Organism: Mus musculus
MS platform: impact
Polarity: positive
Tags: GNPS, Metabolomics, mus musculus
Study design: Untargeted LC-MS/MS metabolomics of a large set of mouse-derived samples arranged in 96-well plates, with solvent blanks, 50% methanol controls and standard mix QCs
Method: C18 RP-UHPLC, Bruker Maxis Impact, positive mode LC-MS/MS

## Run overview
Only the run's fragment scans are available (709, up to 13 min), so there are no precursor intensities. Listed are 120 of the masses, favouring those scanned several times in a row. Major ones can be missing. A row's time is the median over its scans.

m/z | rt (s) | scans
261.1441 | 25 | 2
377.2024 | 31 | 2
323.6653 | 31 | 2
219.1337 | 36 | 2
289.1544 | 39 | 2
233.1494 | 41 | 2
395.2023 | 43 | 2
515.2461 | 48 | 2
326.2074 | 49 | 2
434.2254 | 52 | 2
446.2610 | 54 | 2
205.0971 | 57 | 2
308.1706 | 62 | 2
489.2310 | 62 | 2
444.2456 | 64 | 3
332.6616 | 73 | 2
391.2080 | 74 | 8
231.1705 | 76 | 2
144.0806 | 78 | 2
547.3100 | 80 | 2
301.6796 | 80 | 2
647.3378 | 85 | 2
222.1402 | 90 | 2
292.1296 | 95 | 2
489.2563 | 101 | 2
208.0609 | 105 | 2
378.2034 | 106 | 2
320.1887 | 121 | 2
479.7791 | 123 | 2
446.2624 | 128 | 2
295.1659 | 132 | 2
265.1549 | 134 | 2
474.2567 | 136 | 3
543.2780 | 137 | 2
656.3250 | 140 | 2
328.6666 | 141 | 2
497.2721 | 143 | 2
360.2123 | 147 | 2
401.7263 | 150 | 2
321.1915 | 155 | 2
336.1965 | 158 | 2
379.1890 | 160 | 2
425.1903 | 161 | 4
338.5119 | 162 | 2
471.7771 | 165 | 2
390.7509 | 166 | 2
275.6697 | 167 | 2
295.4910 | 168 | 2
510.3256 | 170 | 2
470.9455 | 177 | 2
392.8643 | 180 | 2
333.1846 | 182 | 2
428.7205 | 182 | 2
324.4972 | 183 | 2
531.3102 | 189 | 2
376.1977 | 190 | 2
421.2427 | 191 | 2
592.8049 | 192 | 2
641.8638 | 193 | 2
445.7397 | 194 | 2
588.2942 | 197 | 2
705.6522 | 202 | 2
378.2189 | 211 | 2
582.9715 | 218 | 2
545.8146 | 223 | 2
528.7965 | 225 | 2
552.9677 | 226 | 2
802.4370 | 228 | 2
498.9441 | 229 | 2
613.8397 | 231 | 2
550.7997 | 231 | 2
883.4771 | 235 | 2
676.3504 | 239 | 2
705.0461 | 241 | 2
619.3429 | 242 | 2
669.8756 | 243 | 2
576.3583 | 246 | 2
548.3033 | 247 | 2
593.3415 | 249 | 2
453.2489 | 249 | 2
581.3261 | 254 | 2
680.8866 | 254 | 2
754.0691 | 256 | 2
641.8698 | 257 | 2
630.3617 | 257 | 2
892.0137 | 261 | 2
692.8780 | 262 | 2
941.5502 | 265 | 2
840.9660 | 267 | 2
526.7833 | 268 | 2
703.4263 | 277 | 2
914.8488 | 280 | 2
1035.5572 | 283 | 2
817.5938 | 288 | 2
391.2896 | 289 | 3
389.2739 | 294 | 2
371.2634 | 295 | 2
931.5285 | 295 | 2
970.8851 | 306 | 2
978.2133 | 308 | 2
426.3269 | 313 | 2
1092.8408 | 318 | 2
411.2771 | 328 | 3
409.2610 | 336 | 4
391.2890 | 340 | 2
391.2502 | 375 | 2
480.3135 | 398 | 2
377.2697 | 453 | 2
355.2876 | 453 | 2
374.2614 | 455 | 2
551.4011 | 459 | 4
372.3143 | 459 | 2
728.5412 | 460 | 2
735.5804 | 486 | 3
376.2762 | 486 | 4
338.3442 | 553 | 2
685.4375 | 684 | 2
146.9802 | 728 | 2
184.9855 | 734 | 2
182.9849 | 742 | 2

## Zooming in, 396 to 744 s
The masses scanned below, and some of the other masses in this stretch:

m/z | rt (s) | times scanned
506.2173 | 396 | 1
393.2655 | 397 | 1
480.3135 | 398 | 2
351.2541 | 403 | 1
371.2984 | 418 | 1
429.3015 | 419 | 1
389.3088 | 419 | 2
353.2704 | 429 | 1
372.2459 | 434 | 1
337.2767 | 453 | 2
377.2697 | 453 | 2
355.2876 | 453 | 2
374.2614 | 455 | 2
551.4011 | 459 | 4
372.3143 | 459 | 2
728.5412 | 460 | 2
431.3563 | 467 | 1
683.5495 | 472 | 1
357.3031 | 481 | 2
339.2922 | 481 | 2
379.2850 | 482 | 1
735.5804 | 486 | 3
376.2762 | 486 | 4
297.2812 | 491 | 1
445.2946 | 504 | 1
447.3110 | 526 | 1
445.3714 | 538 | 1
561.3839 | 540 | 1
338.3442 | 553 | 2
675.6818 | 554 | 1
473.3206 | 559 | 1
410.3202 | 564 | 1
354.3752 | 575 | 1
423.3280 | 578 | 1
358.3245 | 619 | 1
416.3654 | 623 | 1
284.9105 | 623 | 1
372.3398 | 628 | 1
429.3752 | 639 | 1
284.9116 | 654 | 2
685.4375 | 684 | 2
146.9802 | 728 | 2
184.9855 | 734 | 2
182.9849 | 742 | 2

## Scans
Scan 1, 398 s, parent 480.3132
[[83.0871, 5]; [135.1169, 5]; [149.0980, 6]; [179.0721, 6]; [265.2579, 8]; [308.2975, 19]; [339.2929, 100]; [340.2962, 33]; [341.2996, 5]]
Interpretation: A weak lead: LPE 18:1, C23H46NO7P, [M+H]+.
Annotated peaks:
  m/z 339.2929 C21H39O3+
  m/z 308.2975 C20H38NO+
  m/z 179.0721 C10H11O3+
  m/z 149.0980 C10H13O+
  m/z 135.1169 C10H15+
  m/z 83.0871 C6H11+

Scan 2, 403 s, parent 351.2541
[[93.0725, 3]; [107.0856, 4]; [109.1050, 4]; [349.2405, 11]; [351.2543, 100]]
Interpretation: Ion formula probably C19H36NaO4+. This scan alone may not settle the call.

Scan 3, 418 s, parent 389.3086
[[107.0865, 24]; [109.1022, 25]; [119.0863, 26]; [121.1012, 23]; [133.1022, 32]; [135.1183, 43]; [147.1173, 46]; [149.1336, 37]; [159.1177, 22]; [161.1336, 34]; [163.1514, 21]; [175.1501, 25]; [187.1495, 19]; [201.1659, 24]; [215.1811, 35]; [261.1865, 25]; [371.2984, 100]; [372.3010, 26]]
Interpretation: Ion formula C25H41O3+; adduct and structure open.
Annotated peaks:
  m/z 371.2984 C25H39O2+
  m/z 261.1865 C17H25O2+
  m/z 215.1811 C16H23+
  m/z 201.1659 C15H21+
  m/z 187.1495 C14H19+
  m/z 175.1501 C13H19+
  m/z 161.1336 C12H17+
  m/z 159.1177 C12H15+
  m/z 149.1336 C11H17+
  m/z 147.1173 C11H15+
  m/z 135.1183 C10H15+
  m/z 133.1022 C10H13+
  m/z 121.1012 C9H13+
  m/z 119.0863 C9H11+
  m/z 109.1022 C8H13+
  m/z 107.0865 C8H11+
Possible structures for C25H42O4 [M+H-H2O]+ (probability):
  Methyl Deoxycholate, COC(=O)CCC(C)C1CCC2C3CCC4CC(O)CCC4(C)C3CC(O)C12C 0.23
  COC1CCC2(C)C(CCC3C2CC(O)C2(C)C(C(C)CCC(=O)O)CCC32)C1 0.03
  something else 0.74

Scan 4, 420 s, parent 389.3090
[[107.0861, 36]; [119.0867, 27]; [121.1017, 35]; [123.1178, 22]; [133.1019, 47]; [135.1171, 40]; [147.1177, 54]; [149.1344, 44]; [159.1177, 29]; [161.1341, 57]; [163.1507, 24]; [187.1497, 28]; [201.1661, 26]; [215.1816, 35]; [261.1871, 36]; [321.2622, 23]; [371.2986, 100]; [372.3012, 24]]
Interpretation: Ion formula C25H41O3+; adduct and structure open. This scan alone may not settle the call.
Annotated peaks:
  m/z 371.2986 C25H39O2+
  m/z 261.1871 C17H25O2+
  m/z 215.1816 C16H23+
  m/z 201.1661 C15H21+
  m/z 187.1497 C14H19+
  m/z 161.1341 C12H17+
  m/z 159.1177 C12H15+
  m/z 149.1344 C11H17+
  m/z 147.1177 C11H15+
  m/z 135.1171 C10H15+
  m/z 133.1019 C10H13+
  m/z 123.1178 C9H15+
  m/z 121.1017 C9H13+
  m/z 119.0867 C9H11+
  m/z 107.0861 C8H11+
Possible structures for C25H42O4 [M+H-H2O]+ (probability):
  Methyl Deoxycholate, COC(=O)CCC(C)C1CCC2C3CCC4CC(O)CCC4(C)C3CC(O)C12C 0.20
  COC1CCC2(C)C(CCC3C2CC(O)C2(C)C(C(C)CCC(=O)O)CCC32)C1 0.03
  something else 0.77

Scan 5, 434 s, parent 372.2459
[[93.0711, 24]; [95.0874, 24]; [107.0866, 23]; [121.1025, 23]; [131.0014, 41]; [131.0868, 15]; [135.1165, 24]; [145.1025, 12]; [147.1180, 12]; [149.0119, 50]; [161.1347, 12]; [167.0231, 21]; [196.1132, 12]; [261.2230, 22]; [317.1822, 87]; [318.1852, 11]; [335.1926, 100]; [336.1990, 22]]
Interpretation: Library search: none. Formula: undetermined. Fragments with one fitting formula: 121.1025 C9H13+, 107.0866 C8H11+, 95.0874 C7H11+, 93.0711 C7H9+.

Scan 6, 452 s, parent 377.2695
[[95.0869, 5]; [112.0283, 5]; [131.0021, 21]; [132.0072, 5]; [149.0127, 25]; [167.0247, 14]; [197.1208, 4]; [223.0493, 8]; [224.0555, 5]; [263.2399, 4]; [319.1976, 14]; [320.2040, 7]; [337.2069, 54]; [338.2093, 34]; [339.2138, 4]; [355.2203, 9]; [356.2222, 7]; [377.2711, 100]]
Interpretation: Ion formula C21H38NaO4+; adduct and structure open. Another ion of the same compound would help confirm this. Much of the strong signal is not assigned to this ion.

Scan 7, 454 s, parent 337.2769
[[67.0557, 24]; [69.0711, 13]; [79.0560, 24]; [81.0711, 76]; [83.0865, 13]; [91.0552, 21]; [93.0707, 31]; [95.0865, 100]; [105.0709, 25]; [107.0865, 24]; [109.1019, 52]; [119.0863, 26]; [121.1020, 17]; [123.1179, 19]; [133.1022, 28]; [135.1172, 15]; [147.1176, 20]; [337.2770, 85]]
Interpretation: A weak lead: MG 18:2, C21H38O4, [M+H-H2O]+.
Annotated peaks:
  m/z 337.2770 C21H37O3+ precursor
  m/z 147.1176 C11H15+
  m/z 135.1172 C10H15+
  m/z 133.1022 C10H13+
  m/z 123.1179 C9H15+
  m/z 121.1020 C9H13+
  m/z 119.0863 C9H11+
  m/z 109.1019 C8H13+
  m/z 107.0865 C8H11+
  m/z 105.0709 C8H9+
  m/z 95.0865 C7H11+
  m/z 93.0707 C7H9+
  m/z 91.0552 C7H7+
  m/z 83.0865 C6H11+
  m/z 81.0711 C6H9+
  m/z 79.0560 C6H7+
  m/z 69.0711 C5H9+
  m/z 67.0557 C5H7+

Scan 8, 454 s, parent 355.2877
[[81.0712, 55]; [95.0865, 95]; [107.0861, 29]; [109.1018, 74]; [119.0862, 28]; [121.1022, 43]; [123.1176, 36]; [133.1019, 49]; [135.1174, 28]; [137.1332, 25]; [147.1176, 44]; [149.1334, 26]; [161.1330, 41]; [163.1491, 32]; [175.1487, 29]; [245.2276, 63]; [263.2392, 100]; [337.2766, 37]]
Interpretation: Elutes with scan 7, and the two masses fit one molecule, C21H38O4, as [M+H-H2O]+ there and [M+H]+ here. That would make the ion C21H39O4+.
Annotated peaks:
  m/z 337.2766 C21H37O3+
  m/z 263.2392 C18H31O+
  m/z 245.2276 C18H29+
  m/z 175.1487 C13H19+
  m/z 163.1491 C12H19+
  m/z 161.1330 C12H17+
  m/z 149.1334 C11H17+
  m/z 147.1176 C11H15+
  m/z 137.1332 C10H17+
  m/z 135.1174 C10H15+
  m/z 133.1019 C10H13+
  m/z 123.1176 C9H15+
  m/z 121.1022 C9H13+
  m/z 119.0862 C9H11+
  m/z 109.1018 C8H13+
  m/z 107.0861 C8H11+
  m/z 95.0865 C7H11+
  m/z 81.0712 C6H9+

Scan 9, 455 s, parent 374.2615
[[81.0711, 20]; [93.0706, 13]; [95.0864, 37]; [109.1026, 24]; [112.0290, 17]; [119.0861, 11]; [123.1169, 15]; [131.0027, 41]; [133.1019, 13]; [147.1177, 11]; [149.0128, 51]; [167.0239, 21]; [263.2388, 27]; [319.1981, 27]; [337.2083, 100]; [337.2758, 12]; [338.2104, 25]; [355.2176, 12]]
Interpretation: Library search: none. Formula: undetermined. Fragments with one fitting formula: 109.1026 C8H13+, 95.0864 C7H11+, 93.0706 C7H9+, 81.0711 C6H9+.

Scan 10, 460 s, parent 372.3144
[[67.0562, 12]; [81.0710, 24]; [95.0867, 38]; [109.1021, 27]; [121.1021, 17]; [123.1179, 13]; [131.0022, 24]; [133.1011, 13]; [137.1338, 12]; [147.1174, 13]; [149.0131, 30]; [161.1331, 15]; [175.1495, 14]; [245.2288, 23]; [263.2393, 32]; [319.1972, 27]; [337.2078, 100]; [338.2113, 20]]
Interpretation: Ion formula probably C21H42NO4+. This scan alone may not settle the call.
Annotated peaks:
  m/z 263.2393 C18H31O+
  m/z 245.2288 C18H29+
  m/z 175.1495 C13H19+
  m/z 161.1331 C12H17+
  m/z 147.1174 C11H15+
  m/z 137.1338 C10H17+
  m/z 133.1011 C10H13+
  m/z 123.1179 C9H15+
  m/z 121.1021 C9H13+
  m/z 109.1021 C8H13+
  m/z 95.0867 C7H11+
  m/z 81.0710 C6H9+

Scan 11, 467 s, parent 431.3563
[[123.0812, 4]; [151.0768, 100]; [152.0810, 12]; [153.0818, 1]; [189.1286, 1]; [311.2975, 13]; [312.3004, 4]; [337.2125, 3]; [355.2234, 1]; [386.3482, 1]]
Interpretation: Ion formula C28H47O3+; adduct and structure open.
Annotated peaks:
  m/z 311.2975 C20H39O2+
  m/z 151.0768 C9H11O2+
Possible structures for C28H46O3 [M+H]+ (probability):
  Cc1c(O)cc2c(c1C)OC(C)(CCCC(C)CCCC(C)CCCC(C)C)CC2=O 0.07
  CC(=CCC1=C(O)C(C)=C(C)C(=O)C1=O)CCCC(C)CCCC(C)CCCC(C)C 0.05
  Cc1c(O)cc2c(c1C)OC(C)(CCCC(C)CCCC(C)CCC1OC1(C)C)CC2 (in silico) 0.03
  Cc1c(O)cc2c(c1C)OC(C)(CCCC(C)CCCC(C)CCCC(C)C=O)CC2 (in silico) 0.03
  something else 0.82

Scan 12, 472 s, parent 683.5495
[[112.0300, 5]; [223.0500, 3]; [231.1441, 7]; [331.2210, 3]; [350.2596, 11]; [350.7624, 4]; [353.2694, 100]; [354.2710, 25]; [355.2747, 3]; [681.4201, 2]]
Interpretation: Ion formula C38H76NaO8+; adduct and structure open.

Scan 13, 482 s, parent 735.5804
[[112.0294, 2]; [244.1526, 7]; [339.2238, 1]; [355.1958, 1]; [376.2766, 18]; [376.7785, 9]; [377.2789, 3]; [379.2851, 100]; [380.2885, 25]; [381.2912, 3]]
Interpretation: Ion formula probably C42H80NaO8+. This scan alone may not settle the call.

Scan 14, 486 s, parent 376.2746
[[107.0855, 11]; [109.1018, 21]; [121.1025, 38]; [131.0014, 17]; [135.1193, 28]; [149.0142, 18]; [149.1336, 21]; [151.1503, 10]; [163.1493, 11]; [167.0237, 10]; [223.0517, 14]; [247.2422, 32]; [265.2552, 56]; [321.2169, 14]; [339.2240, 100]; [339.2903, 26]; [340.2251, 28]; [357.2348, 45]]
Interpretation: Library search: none. Formula: undetermined. Fragments with one fitting formula: 163.1493 C12H19+, 149.1336 C11H17+, 121.1025 C9H13+, 109.1018 C8H13+.

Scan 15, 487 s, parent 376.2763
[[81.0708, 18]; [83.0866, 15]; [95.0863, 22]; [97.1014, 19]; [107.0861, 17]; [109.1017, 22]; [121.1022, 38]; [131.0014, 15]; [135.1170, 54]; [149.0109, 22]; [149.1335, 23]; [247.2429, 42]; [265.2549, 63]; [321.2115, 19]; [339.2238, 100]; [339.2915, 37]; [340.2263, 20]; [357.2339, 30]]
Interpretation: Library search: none. Formula: undetermined. Fragments with one fitting formula: 149.1335 C11H17+, 121.1022 C9H13+, 107.0861 C8H11+, 97.1014 C7H13+, 95.0863 C7H11+, 83.0866 C6H11+, 81.0708 C6H9+.

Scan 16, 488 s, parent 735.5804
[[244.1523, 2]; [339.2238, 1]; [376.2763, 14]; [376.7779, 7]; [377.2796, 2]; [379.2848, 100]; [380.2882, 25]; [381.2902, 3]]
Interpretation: Ion formula probably C42H80NaO8+. This scan alone may not settle the call.

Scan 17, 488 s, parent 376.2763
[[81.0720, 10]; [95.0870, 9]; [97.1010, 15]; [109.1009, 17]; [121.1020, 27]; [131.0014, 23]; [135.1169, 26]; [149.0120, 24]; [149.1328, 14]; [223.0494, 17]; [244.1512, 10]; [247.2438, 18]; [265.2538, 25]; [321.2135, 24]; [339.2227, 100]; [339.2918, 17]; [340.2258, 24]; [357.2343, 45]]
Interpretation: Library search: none. Formula: undetermined. Fragments with one fitting formula: 121.1020 C9H13+, 97.1010 C7H13+, 95.0870 C7H11+.

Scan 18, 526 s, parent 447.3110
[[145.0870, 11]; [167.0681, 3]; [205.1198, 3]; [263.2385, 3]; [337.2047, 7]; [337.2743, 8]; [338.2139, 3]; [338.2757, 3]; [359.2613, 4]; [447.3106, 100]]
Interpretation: Ion formula probably C25H44NaO5+.
Annotated peaks:
  m/z 447.3106 C25H44NaO5+ precursor
  m/z 359.2613 C23H35O3+
  m/z 263.2385 C18H31O+
  m/z 205.1198 C11H18NaO2+
  m/z 167.0681 C7H12NaO3+
  m/z 145.0870 C7H13O3+

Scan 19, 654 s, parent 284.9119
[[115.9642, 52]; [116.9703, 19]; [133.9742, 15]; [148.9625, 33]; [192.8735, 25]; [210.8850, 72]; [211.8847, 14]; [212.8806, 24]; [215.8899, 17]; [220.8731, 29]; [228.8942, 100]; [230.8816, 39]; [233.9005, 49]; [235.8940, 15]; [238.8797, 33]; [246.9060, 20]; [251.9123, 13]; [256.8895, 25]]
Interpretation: Likely inorganic or metal-containing ion.

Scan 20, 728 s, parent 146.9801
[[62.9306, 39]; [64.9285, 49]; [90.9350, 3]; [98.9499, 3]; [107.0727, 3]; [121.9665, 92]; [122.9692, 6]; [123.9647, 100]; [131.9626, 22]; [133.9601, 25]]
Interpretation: Likely inorganic or metal-containing ion.

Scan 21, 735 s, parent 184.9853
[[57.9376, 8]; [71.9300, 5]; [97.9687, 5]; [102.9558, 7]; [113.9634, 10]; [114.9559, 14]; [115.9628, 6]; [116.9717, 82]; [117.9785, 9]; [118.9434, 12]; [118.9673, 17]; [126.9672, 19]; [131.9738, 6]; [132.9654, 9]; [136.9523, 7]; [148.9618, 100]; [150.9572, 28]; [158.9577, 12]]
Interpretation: Likely inorganic or metal-containing ion.

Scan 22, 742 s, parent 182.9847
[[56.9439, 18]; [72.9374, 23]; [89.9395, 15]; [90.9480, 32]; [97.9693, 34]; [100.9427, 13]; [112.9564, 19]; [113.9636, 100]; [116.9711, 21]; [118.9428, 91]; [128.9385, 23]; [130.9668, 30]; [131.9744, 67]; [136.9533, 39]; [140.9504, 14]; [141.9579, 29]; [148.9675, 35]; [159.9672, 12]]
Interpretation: Likely inorganic or metal-containing ion.

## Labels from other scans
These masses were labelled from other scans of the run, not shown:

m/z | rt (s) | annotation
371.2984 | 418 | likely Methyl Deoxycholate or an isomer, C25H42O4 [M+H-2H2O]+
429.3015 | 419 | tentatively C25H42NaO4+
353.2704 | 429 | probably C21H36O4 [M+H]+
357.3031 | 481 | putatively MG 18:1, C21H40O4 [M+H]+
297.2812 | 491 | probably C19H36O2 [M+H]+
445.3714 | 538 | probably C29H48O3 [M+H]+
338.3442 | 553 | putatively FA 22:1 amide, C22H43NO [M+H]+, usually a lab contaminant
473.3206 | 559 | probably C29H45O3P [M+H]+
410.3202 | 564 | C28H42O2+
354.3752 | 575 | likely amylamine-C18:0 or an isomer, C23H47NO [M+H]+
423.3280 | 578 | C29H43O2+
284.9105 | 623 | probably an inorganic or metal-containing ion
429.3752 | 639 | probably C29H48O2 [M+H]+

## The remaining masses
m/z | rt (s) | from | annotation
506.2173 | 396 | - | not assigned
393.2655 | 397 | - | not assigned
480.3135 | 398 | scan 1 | tentatively LPE 18:1, C23H46NO7P [M+H]+
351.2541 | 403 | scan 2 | tentatively C19H36NaO4+
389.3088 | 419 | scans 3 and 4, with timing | probably [M+H-H2O]+ of the molecule that gives 371.2984 (likely Methyl Deoxycholate or an isomer)
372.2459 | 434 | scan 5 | not assigned
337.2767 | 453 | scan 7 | tentatively MG 18:2, C21H38O4 [M+H-H2O]+
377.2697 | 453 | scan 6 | probably C21H38NaO4+ (the spectrum may be mixed)
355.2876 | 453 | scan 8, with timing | probably [M+H]+ of the molecule that gives 337.2767 (tentatively MG 18:2)
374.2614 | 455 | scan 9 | not assigned
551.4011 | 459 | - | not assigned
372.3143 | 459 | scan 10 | tentatively C21H42NO4+
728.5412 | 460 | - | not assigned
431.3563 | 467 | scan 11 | C28H47O3+
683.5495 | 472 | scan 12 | C38H76NaO8+
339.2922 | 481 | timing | probably [M+H-H2O]+ of the molecule that gives 357.3031 (putatively MG 18:1)
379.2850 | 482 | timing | probably [M+Na]+ of the molecule that gives 357.3031 (putatively MG 18:1)
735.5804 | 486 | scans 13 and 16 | tentatively C42H80NaO8+
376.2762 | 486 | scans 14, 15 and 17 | not assigned
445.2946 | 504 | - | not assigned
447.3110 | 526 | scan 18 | tentatively C25H44NaO5+
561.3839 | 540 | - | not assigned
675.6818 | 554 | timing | probably [2M+H]+ of the molecule that gives 338.3442 (putatively FA 22:1 amide), usually a lab contaminant
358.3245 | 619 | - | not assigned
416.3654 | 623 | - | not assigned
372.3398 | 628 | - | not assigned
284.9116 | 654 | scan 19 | probably an inorganic or metal-containing ion
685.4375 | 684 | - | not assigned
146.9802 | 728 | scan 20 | probably an inorganic or metal-containing ion
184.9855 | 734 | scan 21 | probably an inorganic or metal-containing ion
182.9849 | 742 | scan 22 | probably an inorganic or metal-containing ion

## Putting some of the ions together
- At 418 s, 2 masses probably come from one molecule, likely Methyl Deoxycholate or an isomer (C25H42O4): 371.2984 [M+H-2H2O]+ and 389.3088 [M+H-H2O]+.
- At 453 s, 2 masses probably come from one molecule, tentatively MG 18:2 (C21H38O4): 337.2767 [M+H-H2O]+ and 355.2876 [M+H]+.
- At 481 s, 3 masses probably come from one molecule, putatively MG 18:1 (C21H40O4): 357.3031 [M+H]+, 379.2850 [M+Na]+ and 339.2922 [M+H-H2O]+.
- At 553 s, 2 masses probably come from one molecule, putatively FA 22:1 amide (C22H43NO), usually a lab contaminant: 338.3442 [M+H]+ and 675.6818 [2M+H]+.